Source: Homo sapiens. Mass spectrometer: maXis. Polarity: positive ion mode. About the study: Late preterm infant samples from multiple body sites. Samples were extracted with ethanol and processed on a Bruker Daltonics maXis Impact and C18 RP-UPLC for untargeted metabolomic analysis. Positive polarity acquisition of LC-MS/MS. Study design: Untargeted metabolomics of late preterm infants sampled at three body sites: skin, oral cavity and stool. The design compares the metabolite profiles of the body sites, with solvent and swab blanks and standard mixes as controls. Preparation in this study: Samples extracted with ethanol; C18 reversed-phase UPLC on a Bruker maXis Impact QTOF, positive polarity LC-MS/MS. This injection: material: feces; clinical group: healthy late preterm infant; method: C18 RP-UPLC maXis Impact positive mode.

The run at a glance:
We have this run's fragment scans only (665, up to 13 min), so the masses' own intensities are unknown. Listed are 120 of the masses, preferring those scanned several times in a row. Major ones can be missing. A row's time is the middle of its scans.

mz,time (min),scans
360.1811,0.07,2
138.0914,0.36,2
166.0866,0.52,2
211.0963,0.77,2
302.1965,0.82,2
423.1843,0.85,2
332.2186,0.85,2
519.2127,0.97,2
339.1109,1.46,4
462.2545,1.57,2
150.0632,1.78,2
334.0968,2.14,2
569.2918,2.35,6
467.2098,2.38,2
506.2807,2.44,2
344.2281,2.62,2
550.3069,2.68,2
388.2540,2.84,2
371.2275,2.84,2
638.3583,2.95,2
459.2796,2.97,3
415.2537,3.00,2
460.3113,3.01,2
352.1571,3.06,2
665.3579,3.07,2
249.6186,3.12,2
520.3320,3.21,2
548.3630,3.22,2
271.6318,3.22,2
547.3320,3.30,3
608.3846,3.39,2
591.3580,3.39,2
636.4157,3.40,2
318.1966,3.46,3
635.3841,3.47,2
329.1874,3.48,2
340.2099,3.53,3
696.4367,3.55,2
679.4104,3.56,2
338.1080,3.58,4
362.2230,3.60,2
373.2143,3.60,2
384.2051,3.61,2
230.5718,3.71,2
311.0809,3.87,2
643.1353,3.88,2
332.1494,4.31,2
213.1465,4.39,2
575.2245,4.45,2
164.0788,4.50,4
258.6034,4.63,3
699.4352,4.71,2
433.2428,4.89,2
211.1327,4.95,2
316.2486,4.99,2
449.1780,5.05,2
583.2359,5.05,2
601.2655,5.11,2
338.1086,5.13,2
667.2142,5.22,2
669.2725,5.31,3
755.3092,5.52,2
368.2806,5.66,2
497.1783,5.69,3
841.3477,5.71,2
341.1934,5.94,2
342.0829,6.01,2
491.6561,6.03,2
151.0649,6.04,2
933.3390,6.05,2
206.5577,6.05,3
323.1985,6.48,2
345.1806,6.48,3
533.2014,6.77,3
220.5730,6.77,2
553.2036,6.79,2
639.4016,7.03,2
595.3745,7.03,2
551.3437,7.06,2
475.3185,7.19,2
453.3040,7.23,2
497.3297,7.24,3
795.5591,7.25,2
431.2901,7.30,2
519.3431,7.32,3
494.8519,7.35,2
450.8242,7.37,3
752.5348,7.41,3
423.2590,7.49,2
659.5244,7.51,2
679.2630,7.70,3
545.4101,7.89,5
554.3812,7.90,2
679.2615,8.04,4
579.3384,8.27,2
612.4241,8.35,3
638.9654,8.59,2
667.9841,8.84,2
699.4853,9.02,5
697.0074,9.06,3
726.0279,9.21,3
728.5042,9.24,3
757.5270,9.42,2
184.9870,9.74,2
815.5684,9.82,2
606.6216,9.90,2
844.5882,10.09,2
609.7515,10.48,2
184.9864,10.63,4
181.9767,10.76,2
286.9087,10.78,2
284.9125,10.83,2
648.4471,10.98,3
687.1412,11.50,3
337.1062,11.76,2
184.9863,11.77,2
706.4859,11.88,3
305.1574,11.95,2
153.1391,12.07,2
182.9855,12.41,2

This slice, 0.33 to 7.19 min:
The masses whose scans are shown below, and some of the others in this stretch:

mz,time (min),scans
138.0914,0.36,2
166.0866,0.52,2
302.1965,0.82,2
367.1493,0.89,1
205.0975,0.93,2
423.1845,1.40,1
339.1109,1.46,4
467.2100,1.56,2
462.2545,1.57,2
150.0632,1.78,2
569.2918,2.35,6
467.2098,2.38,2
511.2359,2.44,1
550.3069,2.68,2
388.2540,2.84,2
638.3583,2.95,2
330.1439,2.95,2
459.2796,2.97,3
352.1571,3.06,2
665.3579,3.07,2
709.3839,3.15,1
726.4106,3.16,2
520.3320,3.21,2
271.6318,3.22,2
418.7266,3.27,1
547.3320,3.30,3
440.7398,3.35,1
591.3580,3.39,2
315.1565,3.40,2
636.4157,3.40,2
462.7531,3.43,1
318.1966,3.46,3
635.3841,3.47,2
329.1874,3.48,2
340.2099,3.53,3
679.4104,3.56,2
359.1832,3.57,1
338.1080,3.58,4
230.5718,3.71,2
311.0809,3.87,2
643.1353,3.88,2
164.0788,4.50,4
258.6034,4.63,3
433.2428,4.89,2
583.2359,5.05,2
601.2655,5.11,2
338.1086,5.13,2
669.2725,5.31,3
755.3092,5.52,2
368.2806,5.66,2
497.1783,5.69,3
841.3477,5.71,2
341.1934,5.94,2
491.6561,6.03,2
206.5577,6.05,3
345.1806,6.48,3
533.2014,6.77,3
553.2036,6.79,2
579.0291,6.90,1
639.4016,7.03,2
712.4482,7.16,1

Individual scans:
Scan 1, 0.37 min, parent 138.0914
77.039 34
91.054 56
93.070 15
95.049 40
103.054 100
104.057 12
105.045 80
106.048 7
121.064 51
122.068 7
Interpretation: Ion formula C8H12NO+; adduct and structure open. Class: Benzene and substituted derivatives.
Peak formulas, by exact mass: m/z 77.039 C6H5+; m/z 91.054 C7H7+; m/z 93.070 C7H9+; m/z 95.049 C6H7O+; m/z 103.054 C8H7+; m/z 121.064 C8H9O+

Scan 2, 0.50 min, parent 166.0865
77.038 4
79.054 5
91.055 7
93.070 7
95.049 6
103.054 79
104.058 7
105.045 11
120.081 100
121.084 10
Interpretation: Putatively Phenylalanine (C9H11NO2, [M+H]+): c1ccc(CC(N)C(=O)O)cc1. Compound class: Carboxylic acids and derivatives.
Peak formulas, by exact mass: m/z 79.054 C6H7+; m/z 91.055 C7H7+ benzyl/tropylium; m/z 93.070 C7H9+; m/z 95.049 C6H7O+; m/z 103.054 C8H7+; m/z 120.081 C8H10N+ phenylalanine immonium

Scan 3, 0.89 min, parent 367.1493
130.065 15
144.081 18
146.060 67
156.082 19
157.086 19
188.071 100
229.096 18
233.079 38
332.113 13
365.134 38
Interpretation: Tentatively 1-beta-D-Glucopyranosyl-L-tryptophan, NC(Cc1cn(C2OC(CO)C(O)C(O)C2O)c2ccccc12)C(=O)O (C17H22N2O7, [M+H]+). Class: Nucleoside and nucleotide analogues.
Possible structures for C17H22N2O7 [M+H]+ (probability): 1-beta-D-Glucopyranosyl-L-tryptophan, NC(Cc1cn(C2OC(CO)C(O)C(O)C2O)c2ccccc12)C(=O)O (68%); Tryptophan 2-C-mannoside, NC(Cc1c(C2OC(CO)C(O)C(O)C2O)[nH]c2ccccc12)C(=O)O (9%); not listed (23%)
Peak formulas, by exact mass: m/z 130.065 C9H8N+; m/z 144.081 C10H10N+; m/z 146.060 C9H8NO+; m/z 156.082 C11H10N+; m/z 157.086 C8H13O3+; m/z 188.071 C11H10NO2+; m/z 229.096 C13H13N2O2+; m/z 233.079 C13H13O4+; m/z 332.113 C17H18NO6+

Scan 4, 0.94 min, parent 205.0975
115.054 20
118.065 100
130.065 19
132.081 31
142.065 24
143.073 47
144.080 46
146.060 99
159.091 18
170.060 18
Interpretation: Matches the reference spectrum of Tryptophan. Formula C11H12N2O2, ion [M+H]+, structure NC(Cc1c[nH]c2ccccc12)C(=O)O. Class: Indoles and derivatives.
Peak formulas, by exact mass: m/z 115.054 C9H7+; m/z 118.065 C8H8N+; m/z 130.065 C9H8N+ indolylmethyl (quinolinium); m/z 132.081 C9H10N+; m/z 142.065 C10H8N+; m/z 143.073 C10H9N+•; m/z 144.080 C10H10N+; m/z 146.060 C9H8NO+; m/z 159.091 C10H11N2+ tryptophan immonium; m/z 170.060 C11H8NO+

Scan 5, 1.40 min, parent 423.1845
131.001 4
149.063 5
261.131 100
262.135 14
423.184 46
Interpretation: Ion C17H28N4NaO7+, likely [M+Na]+ of C17H28N4O7; structure open. Another ion of the same compound would help confirm this.

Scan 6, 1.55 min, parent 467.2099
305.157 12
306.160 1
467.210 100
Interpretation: Ion C18H36NaO12+, likely [M+Na]+ of C18H36O12; structure open. Class: Organooxygen compounds. Another ion of the same compound would help confirm this.
Peak formulas, by exact mass: m/z 305.157 C12H26NaO7+; m/z 467.210 precursor

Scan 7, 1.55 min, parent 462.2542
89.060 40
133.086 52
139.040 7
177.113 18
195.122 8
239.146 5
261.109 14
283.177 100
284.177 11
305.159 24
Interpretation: Comes out with scan 6, and the two masses fit one molecule, C18H36O12, as [M+Na]+ there and [M+NH4]+ here. The ion is then C18H40NO12+.
Possible structures for C18H36O12 [M+NH4]+ (probability): OCCOCCOCCOCCOCCOCCOC1OC(CO)C(O)C(O)C1O (in silico) (20%); not listed (80%)
Peak formulas, by exact mass: m/z 89.060 C4H9O2+; m/z 133.086 C6H13O3+; m/z 139.040 C7H7O3+; m/z 177.113 C8H17O4+; m/z 195.122 C8H19O5+; m/z 283.177 C12H27O7+

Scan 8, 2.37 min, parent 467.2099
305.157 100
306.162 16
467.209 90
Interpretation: Ion C18H36NaO12+, likely [M+Na]+ of C18H36O12; structure open.
Possible structures for C18H36O12 [M+Na]+ (probability): OCCOCCOCCOCCOCCOCCOC1OC(CO)C(O)C(O)C1O (in silico) (16%); not listed (84%)
Peak formulas, by exact mass: m/z 305.157 C12H26NaO7+; m/z 467.209 precursor

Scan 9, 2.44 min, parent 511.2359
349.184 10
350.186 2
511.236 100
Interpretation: Ion C20H40NaO13+, likely [M+Na]+ of C20H40O13; structure open. Class: Organooxygen compounds. Another ion of the same compound would help confirm this.
Peak formulas, by exact mass: m/z 349.184 C14H30NaO8+; m/z 511.236 precursor

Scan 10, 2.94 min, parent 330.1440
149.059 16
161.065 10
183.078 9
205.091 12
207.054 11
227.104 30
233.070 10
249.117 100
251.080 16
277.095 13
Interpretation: Likely calcium adduct ion: CaC11H27N2O5Na+.

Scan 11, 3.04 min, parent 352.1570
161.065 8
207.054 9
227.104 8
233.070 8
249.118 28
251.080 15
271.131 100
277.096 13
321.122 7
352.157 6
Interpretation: Likely calcium adduct ion: CaC17H28O5+.

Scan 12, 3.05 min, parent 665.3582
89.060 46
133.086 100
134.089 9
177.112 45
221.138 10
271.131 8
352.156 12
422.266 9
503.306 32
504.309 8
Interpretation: Ion C28H57O17+, likely [M+H]+ of C28H56O17; structure open.
Possible structures for C28H56O17 [M+H]+ (probability): OCCOCCOCCOCCOCCOCCOCCOCCOCCOCCOCCOC1OC(CO)C(O)C(O)C1O (in silico) (15%); not listed (85%)
Peak formulas, by exact mass: m/z 89.060 C4H9O2+; m/z 133.086 C6H13O3+; m/z 177.112 C8H17O4+; m/z 221.138 C10H21O5+; m/z 271.131 C17H19O3+; m/z 503.306 C22H47O12+

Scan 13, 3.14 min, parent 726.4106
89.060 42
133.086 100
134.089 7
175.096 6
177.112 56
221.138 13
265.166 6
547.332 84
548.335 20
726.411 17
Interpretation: Ion C30H64NO18+, likely [M+NH4]+ of C30H60O18; structure open. Class: Organooxygen compounds.
Possible structures for C30H60O18 [M+NH4]+ (probability): OCCOCCOCCOCCOCCOCCOCCOCCOCCOCCOCCOCCOC1OC(CO)C(O)C(O)C1O (in silico) (22%); not listed (78%)
Peak formulas, by exact mass: m/z 89.060 C4H9O2+; m/z 133.086 C6H13O3+; m/z 175.096 C8H15O4+; m/z 177.112 C8H17O4+; m/z 221.138 C10H21O5+; m/z 265.166 C12H25O6+; m/z 547.332 C24H51O13+; m/z 726.411 precursor

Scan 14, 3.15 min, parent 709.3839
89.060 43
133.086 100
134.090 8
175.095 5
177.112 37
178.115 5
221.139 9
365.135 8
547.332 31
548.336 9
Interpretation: Comes out with scan 13, and together they fit one molecule, C30H60O18, as [M+NH4]+ there and [M+H]+ here. So this ion is probably C30H61O18+.
Possible structures for C30H60O18 [M+H]+ (probability): OCCOCCOCCOCCOCCOCCOCCOCCOCCOCCOCCOCCOC1OC(CO)C(O)C(O)C1O (in silico) (14%); not listed (86%)
Peak formulas, by exact mass: m/z 89.060 C4H9O2+; m/z 133.086 C6H13O3+; m/z 175.095 C8H15O4+; m/z 177.112 C8H17O4+; m/z 221.139 C10H21O5+; m/z 365.135 C22H21O5+; m/z 547.332 C24H51O13+

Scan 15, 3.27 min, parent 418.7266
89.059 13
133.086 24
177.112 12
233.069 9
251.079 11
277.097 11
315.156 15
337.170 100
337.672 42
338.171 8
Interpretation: By mass alone: 89.059 C4H9O2+. Formula: undetermined. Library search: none.

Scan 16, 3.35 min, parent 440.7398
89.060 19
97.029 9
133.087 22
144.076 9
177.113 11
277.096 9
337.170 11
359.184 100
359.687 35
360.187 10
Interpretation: By mass alone: 144.076 C5H10N3O2+, 133.087 C6H13O3+, 89.060 C4H9O2+. Often a marker: 133.087 (polyethylene glycol unit), 89.060 (polyethylene glycol unit); isomers are possible. Formula: undetermined. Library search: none.

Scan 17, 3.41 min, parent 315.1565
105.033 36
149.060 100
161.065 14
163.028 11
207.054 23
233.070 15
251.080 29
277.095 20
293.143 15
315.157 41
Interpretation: Best ion formula, uncertain: C17H24NaO4+.

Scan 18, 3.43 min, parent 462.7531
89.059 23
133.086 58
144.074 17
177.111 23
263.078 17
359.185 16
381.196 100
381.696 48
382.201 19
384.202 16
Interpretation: By mass alone: 89.059 C4H9O2+. Often a marker: 89.059 (polyethylene glycol unit); isomers are possible. Formula: undetermined. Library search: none.

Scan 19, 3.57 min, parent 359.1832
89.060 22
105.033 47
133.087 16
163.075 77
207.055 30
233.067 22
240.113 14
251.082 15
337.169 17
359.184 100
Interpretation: By mass alone: 133.087 C6H13O3+, 89.060 C4H9O2+. Often a marker: 133.087 (polyethylene glycol unit), 89.060 (polyethylene glycol unit); isomers are possible. Formula: undetermined. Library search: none.

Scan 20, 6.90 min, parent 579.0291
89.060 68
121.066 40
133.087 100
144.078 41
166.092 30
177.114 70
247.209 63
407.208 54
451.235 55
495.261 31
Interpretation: By mass alone: 121.066 C8H9O+, 89.060 C4H9O2+. Often a marker: 89.060 (polyethylene glycol unit); isomers are possible. Formula: undetermined. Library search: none.

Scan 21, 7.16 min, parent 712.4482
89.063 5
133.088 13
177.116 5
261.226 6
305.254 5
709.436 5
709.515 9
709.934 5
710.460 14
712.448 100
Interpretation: Formula: undetermined. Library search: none.

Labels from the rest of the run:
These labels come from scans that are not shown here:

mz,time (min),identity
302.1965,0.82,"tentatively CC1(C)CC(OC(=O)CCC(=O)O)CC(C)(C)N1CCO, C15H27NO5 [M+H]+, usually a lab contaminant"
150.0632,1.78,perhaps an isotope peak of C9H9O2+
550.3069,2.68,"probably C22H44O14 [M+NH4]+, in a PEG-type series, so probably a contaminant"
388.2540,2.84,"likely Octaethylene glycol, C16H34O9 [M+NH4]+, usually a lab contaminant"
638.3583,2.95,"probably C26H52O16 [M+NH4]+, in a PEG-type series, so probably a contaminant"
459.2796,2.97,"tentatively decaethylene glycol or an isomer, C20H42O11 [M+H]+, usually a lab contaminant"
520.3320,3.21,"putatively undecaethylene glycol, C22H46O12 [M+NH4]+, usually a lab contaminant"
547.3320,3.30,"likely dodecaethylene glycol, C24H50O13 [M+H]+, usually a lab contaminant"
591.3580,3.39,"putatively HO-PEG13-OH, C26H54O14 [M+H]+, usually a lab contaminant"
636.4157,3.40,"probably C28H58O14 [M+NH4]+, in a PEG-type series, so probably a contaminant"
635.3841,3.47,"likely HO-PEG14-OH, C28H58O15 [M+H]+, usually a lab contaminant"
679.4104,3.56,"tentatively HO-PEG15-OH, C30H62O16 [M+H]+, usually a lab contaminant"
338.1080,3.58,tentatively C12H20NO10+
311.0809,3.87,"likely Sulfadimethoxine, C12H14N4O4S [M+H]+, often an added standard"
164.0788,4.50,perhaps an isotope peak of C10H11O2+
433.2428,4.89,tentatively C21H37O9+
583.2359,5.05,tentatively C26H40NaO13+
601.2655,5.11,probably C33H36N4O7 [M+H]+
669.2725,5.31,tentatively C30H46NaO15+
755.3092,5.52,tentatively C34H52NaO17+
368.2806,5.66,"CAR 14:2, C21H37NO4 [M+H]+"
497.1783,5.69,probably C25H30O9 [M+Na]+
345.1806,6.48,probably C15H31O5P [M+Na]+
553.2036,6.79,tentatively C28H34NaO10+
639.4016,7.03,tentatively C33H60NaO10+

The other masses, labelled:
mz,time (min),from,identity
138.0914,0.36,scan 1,C8H12NO+
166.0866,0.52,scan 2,"putatively Phenylalanine, C9H11NO2 [M+H]+"
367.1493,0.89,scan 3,"tentatively 1-beta-D-Glucopyranosyl-L-tryptophan, C17H22N2O7 [M+H]+"
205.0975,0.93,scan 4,"putatively Tryptophan, C11H12N2O2 [M+H]+"
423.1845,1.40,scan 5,probably C17H28N4O7 [M+Na]+
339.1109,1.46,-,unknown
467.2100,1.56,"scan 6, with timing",probably [M+Na]+ of the molecule that gives 462.2545 (C18H36O12)
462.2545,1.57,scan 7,probably C18H36O12 [M+NH4]+
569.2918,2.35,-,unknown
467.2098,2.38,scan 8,probably C18H36O12 [M+Na]+
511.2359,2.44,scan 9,probably C20H40O13 [M+Na]+
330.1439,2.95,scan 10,"probably a calcium adduct ion, in a PEG-type series, so probably a contaminant"
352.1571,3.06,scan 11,"probably a calcium adduct ion, in a PEG-type series, so probably a contaminant"
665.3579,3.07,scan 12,probably C28H56O17 [M+H]+
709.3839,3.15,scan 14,probably C30H60O18 [M+H]+
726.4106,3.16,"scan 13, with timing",probably [M+NH4]+ of the molecule that gives 709.3839 (C30H60O18)
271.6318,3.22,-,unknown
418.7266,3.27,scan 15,unknown
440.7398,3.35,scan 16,unknown
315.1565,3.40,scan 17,tentatively C17H24NaO4+
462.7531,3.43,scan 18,unknown
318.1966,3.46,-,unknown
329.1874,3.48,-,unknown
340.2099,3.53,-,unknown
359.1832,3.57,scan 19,unknown
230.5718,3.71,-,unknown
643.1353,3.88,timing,"probably [2M+Na]+ of the molecule that gives 311.0809 (likely Sulfadimethoxine), often an added standard"
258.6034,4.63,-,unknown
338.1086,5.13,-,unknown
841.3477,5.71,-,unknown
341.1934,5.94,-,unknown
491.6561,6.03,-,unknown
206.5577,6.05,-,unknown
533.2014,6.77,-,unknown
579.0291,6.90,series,"likely an ethoxylated polymer, one of a series with steps of C2H4O"
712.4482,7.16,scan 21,unknown

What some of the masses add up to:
- At 1.57 min, 2 masses probably come from one molecule, C18H36O12: 462.2545 [M+NH4]+ and 467.2100 [M+Na]+.
- At 3.15 min, 2 masses probably come from one molecule, C30H60O18: 709.3839 [M+H]+ and 726.4106 [M+NH4]+.
- At 3.87 min, 2 masses probably come from one molecule, likely Sulfadimethoxine (C12H14N4O4S), often an added standard: 311.0809 [M+H]+ and 643.1353 [2M+Na]+.